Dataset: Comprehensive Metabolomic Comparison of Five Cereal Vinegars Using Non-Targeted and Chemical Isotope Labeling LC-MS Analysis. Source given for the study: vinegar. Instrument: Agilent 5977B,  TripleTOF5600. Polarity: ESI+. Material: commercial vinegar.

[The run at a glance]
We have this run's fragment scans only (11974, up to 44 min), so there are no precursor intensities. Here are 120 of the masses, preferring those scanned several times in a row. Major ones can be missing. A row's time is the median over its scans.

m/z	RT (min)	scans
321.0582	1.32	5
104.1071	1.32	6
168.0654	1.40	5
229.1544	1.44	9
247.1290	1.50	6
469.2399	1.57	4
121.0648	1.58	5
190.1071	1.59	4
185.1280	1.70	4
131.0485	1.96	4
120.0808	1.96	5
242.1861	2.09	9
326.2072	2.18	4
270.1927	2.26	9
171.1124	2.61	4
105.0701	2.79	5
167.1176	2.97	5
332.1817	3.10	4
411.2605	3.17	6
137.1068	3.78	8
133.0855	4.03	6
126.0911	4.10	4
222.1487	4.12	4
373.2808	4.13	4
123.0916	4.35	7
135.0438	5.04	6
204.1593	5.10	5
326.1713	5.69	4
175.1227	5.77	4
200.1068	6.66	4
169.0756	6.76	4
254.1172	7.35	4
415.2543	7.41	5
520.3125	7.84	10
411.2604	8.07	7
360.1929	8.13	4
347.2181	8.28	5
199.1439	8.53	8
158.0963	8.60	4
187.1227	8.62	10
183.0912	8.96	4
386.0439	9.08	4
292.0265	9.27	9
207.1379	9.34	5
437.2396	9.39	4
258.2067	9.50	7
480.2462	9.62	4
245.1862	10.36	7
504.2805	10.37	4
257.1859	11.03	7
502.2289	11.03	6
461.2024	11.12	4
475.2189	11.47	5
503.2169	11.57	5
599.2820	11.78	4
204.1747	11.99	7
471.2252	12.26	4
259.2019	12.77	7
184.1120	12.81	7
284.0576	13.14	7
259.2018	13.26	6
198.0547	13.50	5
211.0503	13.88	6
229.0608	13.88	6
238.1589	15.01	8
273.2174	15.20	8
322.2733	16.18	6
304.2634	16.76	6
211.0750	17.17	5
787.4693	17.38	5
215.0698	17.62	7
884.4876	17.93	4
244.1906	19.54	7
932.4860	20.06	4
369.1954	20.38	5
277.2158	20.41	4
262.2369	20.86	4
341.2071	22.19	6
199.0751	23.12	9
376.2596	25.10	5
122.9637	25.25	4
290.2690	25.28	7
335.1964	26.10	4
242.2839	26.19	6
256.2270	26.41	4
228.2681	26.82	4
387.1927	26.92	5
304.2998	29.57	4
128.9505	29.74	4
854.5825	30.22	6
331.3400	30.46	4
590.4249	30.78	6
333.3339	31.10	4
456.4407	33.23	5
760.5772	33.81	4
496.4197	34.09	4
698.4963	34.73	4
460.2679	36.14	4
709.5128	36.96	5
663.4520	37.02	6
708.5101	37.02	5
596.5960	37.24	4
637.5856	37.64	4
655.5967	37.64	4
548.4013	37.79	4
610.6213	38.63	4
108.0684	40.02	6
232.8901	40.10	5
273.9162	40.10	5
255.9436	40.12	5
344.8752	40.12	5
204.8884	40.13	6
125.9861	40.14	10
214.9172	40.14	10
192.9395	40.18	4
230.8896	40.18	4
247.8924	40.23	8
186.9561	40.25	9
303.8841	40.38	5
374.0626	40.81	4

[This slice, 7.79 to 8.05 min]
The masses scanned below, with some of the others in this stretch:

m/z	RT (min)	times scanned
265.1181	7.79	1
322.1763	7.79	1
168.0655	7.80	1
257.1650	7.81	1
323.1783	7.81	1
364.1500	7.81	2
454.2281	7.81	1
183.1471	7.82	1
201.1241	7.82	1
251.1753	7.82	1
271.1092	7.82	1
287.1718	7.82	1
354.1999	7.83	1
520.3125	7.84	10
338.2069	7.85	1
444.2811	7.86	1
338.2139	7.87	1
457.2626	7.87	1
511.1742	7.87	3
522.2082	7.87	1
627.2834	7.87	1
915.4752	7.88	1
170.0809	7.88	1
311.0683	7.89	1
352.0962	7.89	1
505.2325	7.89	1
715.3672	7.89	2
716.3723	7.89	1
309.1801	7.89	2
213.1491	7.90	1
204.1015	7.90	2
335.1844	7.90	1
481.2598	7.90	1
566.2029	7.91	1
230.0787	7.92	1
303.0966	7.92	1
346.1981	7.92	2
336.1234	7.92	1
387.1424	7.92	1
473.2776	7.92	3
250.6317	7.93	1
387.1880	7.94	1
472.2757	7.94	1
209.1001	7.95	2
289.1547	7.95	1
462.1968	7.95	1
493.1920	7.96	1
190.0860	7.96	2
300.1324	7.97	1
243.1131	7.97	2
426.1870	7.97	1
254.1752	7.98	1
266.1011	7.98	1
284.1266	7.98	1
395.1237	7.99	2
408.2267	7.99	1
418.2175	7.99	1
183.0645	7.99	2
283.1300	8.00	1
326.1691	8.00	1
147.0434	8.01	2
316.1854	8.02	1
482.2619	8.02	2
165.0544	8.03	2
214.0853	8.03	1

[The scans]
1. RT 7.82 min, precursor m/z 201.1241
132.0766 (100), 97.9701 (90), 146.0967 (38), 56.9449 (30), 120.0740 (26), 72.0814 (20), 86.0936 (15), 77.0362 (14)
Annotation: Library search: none. Formula: undetermined. Precursor loses C5H7NO3 to 72.0814. Small ions: 72.0814 C4H10N+.

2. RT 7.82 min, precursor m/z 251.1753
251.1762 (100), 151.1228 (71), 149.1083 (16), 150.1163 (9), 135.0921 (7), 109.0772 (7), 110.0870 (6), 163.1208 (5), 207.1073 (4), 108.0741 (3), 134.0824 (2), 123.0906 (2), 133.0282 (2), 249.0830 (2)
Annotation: Composition C14H23N2O2+; not identified further.
Fragment ions:
251.1762 = C14H23N2O2+ (precursor)
151.1228 = C9H15N2+
150.1163 = C9H14N2+•
149.1083 = C9H13N2+
135.0921 = C8H11N2+
109.0772 = C6H9N2+

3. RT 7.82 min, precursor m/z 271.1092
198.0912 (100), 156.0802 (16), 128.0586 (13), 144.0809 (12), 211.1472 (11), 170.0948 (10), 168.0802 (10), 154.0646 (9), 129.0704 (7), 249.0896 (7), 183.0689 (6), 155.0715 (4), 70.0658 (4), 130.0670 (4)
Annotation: Likely formula C15H14N2O3 ([M+H]+, ion C15H15N2O3+).
Fragment ions:
198.0912 = C13H12NO+ loss of C2H3NO2
168.0802 = C12H10N+
156.0802 = C11H10N+
155.0715 = C8H11O3+
154.0646 = C11H8N+
144.0809 = C10H10N+
129.0704 = C10H9+
70.0658 = C4H8N+

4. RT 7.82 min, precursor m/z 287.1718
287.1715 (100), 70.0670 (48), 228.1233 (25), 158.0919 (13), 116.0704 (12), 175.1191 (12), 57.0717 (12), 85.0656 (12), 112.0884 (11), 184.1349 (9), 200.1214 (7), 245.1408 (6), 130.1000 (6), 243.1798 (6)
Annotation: Likely formula C12H22N4O4 ([M+H]+, ion C12H23N4O4+). Likely class: Carboxylic acids and derivatives.
Fragment ions:
287.1715 = C12H23N4O4+ (precursor)
228.1233 = C11H18NO4+ loss of CH5N3
175.1191 = C6H15N4O2+
158.0919 = C6H12N3O2+
116.0704 = C5H10NO2+
85.0656 = C5H9O+

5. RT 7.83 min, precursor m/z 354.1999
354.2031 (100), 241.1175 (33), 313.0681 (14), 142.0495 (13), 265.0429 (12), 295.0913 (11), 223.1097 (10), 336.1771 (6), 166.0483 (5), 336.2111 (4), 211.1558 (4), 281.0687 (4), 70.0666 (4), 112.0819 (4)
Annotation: [M+Na]+ of C15H29N3O5; a weak lead is Ile-Thr-Val, CCC(C)C(N)C(=O)NC(C(=O)NC(C(=O)O)C(C)C)C(C)O or something close to it. Likely class: Polypeptides. Another ion of the same compound would help confirm this.
Fragment ions:
354.2031 = C15H29N3NaO5+ (precursor)
166.0483 = C6H9NNaO3+
142.0495 = C6H8NO3+

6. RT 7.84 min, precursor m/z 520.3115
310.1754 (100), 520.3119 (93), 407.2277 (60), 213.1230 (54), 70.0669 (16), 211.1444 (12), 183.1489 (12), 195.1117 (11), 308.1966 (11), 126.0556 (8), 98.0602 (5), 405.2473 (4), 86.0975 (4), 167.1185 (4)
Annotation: Likely formula C26H41N5O6 ([M+H]+, ion C26H42N5O6+). Likely class: Polypeptides.
Fragment ions:
520.3119 = C26H42N5O6+ (precursor)
407.2277 = C20H31N4O5+
310.1754 = C15H24N3O4+
308.1966 = C16H26N3O3+
213.1230 = C10H17N2O3+
211.1444 = C11H19N2O2+
183.1489 = C10H19N2O+
126.0556 = C6H8NO2+
98.0602 = C5H8NO+
Ranked candidates for C26H41N5O6 [M+H]+:
CCC(C)C(N)C(=O)N1CCCC1C(=O)N1CCCC1C(=O)N1CCCC1C(=O)N1CCCC1C(=O)O (in silico), p=12%
CC(C)CC(N)C(=O)N1CCCC1C(=O)N1CCCC1C(=O)N1CCCC1C(=O)N1CCCC1C(=O)O (in silico), p=8%
none of these, p=80%

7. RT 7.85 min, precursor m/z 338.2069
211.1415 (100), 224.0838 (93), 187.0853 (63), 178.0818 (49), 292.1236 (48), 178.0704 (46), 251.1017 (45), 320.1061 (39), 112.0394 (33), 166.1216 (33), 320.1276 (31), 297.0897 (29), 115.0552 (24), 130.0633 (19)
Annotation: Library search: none. Formula: undetermined. Small ions: 115.0552 C9H7+, 112.0394 C5H6NO2+.

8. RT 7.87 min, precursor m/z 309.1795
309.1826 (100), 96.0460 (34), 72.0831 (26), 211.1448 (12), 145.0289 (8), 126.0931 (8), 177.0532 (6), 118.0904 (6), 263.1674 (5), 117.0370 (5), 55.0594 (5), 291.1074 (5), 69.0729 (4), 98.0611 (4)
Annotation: Tentative composition C16H25N2O4+. This scan alone may not settle the call.

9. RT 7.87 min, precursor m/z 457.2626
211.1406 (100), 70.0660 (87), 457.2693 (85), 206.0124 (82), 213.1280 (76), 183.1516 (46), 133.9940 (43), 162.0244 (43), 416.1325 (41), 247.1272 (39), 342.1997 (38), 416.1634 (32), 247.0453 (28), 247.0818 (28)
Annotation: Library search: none. Formula: undetermined. Small ions: 70.0660 C4H8N+. Commonly read as 70.0660 (proline immonium), though other structures fit.

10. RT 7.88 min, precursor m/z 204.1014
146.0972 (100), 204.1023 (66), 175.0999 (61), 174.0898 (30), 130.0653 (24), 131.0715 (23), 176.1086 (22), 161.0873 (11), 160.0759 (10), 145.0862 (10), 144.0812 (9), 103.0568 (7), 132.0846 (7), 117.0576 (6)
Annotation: Composition C12H14NO2+; not identified further.
Fragment ions:
204.1023 = C12H14NO2+ (precursor)
175.0999 = C11H13NO+•
160.0759 = C10H10NO+ loss of C2H4O
146.0972 = C10H12N+ loss of C2H2O2
144.0812 = C10H10N+ loss of C2H4O2
130.0653 = C9H8N+ loss of C3H6O2

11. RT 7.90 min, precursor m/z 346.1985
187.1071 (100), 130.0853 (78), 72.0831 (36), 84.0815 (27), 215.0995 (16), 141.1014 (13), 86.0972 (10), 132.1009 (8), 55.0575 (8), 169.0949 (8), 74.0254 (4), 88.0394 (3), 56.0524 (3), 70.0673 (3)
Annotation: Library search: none. Formula: undetermined. Small ions: 86.0972 C5H12N+, 84.0815 C5H10N+. Commonly read as 84.0815 (lysine or pipecolate immonium), though other structures fit.

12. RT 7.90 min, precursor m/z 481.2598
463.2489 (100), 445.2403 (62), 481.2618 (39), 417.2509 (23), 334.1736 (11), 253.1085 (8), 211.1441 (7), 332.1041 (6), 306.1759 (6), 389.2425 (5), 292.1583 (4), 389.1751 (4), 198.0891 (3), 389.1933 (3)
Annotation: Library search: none. Formula: undetermined. Precursor loses H2O to 463.2489, 2 H2O to 445.2403.

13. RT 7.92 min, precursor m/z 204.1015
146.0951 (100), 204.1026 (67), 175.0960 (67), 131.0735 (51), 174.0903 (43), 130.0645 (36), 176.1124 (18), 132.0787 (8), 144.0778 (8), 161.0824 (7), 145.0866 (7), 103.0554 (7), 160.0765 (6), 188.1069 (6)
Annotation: Tentative composition C12H14NO2+. This spectrum alone may not be enough to confirm it.

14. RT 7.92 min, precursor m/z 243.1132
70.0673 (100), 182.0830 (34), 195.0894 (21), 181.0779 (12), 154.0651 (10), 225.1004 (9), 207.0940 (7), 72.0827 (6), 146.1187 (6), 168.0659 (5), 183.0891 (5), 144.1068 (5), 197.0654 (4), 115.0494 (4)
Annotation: Composition C14H15N2O2+; not identified further. This scan alone may not settle the call. Much of the strong signal is not assigned to this ion.

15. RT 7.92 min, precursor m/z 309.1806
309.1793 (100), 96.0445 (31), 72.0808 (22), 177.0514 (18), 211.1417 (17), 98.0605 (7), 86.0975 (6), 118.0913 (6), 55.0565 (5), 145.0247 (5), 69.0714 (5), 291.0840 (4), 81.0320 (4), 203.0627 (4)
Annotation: Likely formula C16H24N2O4 ([M+H]+, ion C16H25N2O4+).
Fragment ions:
309.1793 = C16H25N2O4+ (precursor)
145.0247 = C4H5N2O4+
98.0605 = C5H8NO+
96.0445 = C5H6NO+
86.0975 = C5H12N+
72.0808 = C4H10N+

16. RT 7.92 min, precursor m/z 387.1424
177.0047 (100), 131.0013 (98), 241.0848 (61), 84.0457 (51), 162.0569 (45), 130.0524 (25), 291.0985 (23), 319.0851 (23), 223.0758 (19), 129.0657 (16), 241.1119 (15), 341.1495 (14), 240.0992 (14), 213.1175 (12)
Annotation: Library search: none. Formula: undetermined. Precursor loses C6H10O4 to 241.0848. Small ions: 129.0657 C5H9N2O2+.

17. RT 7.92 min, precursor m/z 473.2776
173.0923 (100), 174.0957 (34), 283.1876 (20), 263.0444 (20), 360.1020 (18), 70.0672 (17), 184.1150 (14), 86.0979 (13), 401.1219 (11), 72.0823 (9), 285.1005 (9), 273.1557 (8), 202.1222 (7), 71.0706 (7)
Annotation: Tentative composition C21H38N5O7+. The selected precursor is its M+1 isotope peak.

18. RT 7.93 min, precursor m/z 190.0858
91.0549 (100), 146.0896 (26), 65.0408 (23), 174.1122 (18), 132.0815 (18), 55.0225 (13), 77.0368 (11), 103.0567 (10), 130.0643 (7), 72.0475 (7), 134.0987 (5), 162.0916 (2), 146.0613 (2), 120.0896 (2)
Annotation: Likely formula C11H11NO2 ([M+H]+, ion C11H12NO2+).
Fragment ions:
132.0815 = C9H10N+ loss of C2H2O2
130.0643 = C9H8N+ loss of C2H4O2
91.0549 = C7H7+ loss of C4H5NO2

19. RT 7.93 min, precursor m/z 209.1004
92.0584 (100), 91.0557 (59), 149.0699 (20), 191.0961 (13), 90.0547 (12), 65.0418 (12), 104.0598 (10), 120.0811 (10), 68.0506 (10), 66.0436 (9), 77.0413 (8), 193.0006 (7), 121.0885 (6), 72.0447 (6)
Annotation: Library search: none. Formula: undetermined. Small ions: 90.0547 C3H8NO2+, 72.0447 C3H6NO+, 68.0506 C4H6N+.

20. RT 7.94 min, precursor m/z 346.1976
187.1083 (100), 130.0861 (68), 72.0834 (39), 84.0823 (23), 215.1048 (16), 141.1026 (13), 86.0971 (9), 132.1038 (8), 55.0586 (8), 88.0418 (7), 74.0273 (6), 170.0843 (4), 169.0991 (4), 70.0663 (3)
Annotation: Likely formula C15H27N3O6 ([M+H]+, ion C15H28N3O6+).
Fragment ions:
215.1048 = C12H13N3O+•
187.1083 = C8H15N2O3+
141.1026 = C7H13N2O+
130.0861 = C6H12NO2+
86.0971 = C5H12N+

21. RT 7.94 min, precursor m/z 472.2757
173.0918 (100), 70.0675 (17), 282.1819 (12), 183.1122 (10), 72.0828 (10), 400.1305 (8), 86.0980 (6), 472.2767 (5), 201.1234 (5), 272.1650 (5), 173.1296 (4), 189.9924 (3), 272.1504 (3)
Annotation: Likely formula C21H37N5O7 ([M+H]+, ion C21H38N5O7+). Likely class: Polypeptides.
Fragment ions:
472.2767 = C21H38N5O7+ (precursor)
282.1819 = C14H24N3O3+
201.1234 = C9H17N2O3+
183.1122 = C9H15N2O2+
173.1296 = C8H17N2O2+
173.0918 = C7H13N2O3+
Ranked candidates for C21H37N5O7 [M+H]+:
CC(C)C(NC(=O)C(N)C(C)O)C(=O)NC(C(=O)N1CCCC1C(=O)NCC(=O)O)C(C)C, p=6%
CC(C)C(N)C(=O)NC(C(=O)NC(C(=O)N1CCCC1C(=O)NCC(=O)O)C(C)C)C(C)O (in silico), p=5%
CCC(C)C(N)C(=O)NC(CO)C(=O)NC(C(=O)N1CCCC1C(=O)NCC(=O)O)C(C)C (in silico), p=4%
none of these, p=85%

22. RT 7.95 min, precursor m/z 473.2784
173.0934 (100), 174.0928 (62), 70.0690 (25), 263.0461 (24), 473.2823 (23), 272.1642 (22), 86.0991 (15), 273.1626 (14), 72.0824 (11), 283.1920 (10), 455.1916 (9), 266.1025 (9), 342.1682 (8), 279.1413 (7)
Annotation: Likely formula C21H37N5O7 ([M+H]+, ion C21H38N5O7+). Likely class: Polypeptides. The selected precursor is its M+1 isotope peak.

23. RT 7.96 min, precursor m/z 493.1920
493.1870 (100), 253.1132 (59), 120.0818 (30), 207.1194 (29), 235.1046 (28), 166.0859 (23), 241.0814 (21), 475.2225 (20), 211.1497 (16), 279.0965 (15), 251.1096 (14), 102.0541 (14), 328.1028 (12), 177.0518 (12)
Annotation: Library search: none. Formula: undetermined. Small ions: 120.0818 C8H10N+, 102.0541 C4H8NO2+. Commonly read as 120.0818 (phenylalanine immonium), though other structures fit.

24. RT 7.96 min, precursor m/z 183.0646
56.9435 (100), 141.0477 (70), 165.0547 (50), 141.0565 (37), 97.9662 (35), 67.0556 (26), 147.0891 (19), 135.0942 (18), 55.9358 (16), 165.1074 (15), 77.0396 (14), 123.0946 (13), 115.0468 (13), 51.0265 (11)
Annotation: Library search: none. Formula: undetermined. Precursor loses H2O to 165.0547, HCl to 147.0891. Small ions: 77.0396 C6H5+.

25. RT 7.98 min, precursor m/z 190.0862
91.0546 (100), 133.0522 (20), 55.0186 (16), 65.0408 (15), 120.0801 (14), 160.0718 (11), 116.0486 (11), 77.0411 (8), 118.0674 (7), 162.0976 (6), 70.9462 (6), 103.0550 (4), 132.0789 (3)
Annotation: Likely formula C11H11NO2 ([M+H]+, ion C11H12NO2+).
Fragment ions:
133.0522 = C8H7NO+•
120.0801 = C8H10N+ loss of C3H2O2
116.0486 = C8H6N+ loss of C3H6O2
103.0550 = C8H7+ loss of C3H5NO2
91.0546 = C7H7+ loss of C4H5NO2
55.0186 = C3H3O+

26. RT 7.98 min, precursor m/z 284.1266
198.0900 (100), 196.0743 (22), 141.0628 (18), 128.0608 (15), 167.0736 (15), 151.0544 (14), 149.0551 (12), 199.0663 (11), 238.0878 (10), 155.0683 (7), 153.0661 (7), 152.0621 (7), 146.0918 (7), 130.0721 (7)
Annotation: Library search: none. Formula candidates: C9H22N3O5S+, score 0.24. Small ions: 146.0918 C5H12N3O2+.

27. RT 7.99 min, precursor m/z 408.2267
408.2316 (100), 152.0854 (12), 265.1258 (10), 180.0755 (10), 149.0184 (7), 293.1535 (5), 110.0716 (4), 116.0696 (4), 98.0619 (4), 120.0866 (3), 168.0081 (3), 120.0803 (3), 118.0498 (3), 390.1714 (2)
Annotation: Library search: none. Formula: undetermined. Small ions: 120.0803 C8H10N+, 118.0498 C4H8NO3+. Commonly read as 120.0803 (phenylalanine immonium), though other structures fit.

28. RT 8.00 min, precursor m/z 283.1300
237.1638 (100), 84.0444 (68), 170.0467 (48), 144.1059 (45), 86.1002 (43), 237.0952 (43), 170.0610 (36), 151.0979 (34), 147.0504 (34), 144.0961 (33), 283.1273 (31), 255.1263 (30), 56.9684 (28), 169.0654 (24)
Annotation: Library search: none. Formula: undetermined. Small ions: 84.0444 C4H6NO+. Commonly read as 84.0444 (glutamate or glutamine fragment), though other structures fit.

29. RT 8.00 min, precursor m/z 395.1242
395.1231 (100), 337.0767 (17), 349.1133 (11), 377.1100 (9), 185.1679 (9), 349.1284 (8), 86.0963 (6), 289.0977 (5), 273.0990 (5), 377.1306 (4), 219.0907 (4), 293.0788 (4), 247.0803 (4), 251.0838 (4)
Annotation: Tentative composition C21H19N2O6+. This scan alone may not settle the call.

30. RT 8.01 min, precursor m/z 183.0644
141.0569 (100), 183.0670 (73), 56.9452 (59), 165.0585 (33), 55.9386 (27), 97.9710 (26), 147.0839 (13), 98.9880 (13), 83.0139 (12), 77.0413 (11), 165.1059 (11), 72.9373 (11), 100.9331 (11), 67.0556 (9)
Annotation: Tentative composition C9H11O4+. Much of the strong signal is not assigned to this ion.

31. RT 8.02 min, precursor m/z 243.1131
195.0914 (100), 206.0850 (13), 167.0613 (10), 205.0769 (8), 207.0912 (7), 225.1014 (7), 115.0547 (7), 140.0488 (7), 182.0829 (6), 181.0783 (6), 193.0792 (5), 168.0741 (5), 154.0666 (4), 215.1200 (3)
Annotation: Likely formula C14H14N2O2 ([M+H]+, ion C14H15N2O2+). Likely class: Harmala alkaloids.
Fragment ions:
225.1014 = C14H13N2O+ loss of H2O
207.0912 = C14H11N2+ loss of 2 H2O
206.0850 = C14H10N2+•
195.0914 = C13H11N2+ loss of CH4O2
167.0613 = C11H7N2+ loss of C3H8O2
140.0488 = C10H6N+
115.0547 = C9H7+
Ranked candidates for C14H14N2O2 [M+H]+:
Fusarindole C, OCCC(O)c1nccc2c1[nH]c1ccccc12, p=49%
Cordysinin E, OCC(O)Cc1nccc2c1[nH]c1ccccc12, p=6%
none of these, p=45%

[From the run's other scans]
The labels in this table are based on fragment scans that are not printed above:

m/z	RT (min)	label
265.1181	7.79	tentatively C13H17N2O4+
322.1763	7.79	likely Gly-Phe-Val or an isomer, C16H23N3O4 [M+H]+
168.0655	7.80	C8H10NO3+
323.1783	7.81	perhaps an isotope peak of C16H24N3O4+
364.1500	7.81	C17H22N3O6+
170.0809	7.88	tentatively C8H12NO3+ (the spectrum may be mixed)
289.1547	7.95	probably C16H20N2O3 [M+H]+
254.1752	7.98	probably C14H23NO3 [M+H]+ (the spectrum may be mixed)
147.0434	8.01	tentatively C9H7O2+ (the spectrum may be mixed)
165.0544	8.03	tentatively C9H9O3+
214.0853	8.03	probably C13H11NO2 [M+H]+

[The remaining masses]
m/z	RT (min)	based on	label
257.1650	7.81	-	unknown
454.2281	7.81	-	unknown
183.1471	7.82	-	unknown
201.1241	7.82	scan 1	unknown
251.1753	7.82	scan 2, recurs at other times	C14H23N2O2+ (perhaps background, or a peak's tail)
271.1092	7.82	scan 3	probably C15H14N2O3 [M+H]+
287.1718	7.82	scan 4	probably C12H22N4O4 [M+H]+
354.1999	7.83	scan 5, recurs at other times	tentatively Ile-Thr-Val or an isomer, C15H29N3O5 [M+Na]+ (perhaps background, or a peak's tail)
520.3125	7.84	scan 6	probably C26H41N5O6 [M+H]+
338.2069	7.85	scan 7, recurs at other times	unknown (perhaps background, or a peak's tail)
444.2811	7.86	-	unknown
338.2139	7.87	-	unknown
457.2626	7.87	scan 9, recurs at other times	unknown (perhaps background, or a peak's tail)
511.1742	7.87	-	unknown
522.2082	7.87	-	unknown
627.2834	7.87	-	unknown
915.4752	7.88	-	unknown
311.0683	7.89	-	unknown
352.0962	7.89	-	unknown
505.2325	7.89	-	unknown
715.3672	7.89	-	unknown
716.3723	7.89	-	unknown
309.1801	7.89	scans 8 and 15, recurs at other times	probably C16H24N2O4 [M+H]+ (perhaps background, or a peak's tail)
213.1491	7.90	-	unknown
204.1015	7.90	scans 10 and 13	C12H14NO2+
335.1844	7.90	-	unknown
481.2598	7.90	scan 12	unknown
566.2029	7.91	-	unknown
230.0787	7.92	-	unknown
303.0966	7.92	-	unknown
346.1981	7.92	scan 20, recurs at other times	probably C15H27N3O6 [M+H]+ (perhaps background, or a peak's tail)
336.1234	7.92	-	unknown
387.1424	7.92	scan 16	unknown
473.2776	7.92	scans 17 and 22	perhaps an isotope peak of C21H38N5O7+
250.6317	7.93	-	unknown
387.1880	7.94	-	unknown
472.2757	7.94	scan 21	probably C21H37N5O7 [M+H]+
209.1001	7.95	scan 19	unknown
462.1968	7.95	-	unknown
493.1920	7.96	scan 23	unknown
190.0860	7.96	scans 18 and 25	probably C11H11NO2 [M+H]+
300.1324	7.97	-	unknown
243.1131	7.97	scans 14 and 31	probably C14H14N2O2 [M+H]+
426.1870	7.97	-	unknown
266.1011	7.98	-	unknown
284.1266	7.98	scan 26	unknown
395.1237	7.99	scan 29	tentatively C21H19N2O6+
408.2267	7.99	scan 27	unknown
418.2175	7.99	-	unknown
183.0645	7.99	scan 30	tentatively C9H11O4+ (the spectrum may be mixed)
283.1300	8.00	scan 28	unknown
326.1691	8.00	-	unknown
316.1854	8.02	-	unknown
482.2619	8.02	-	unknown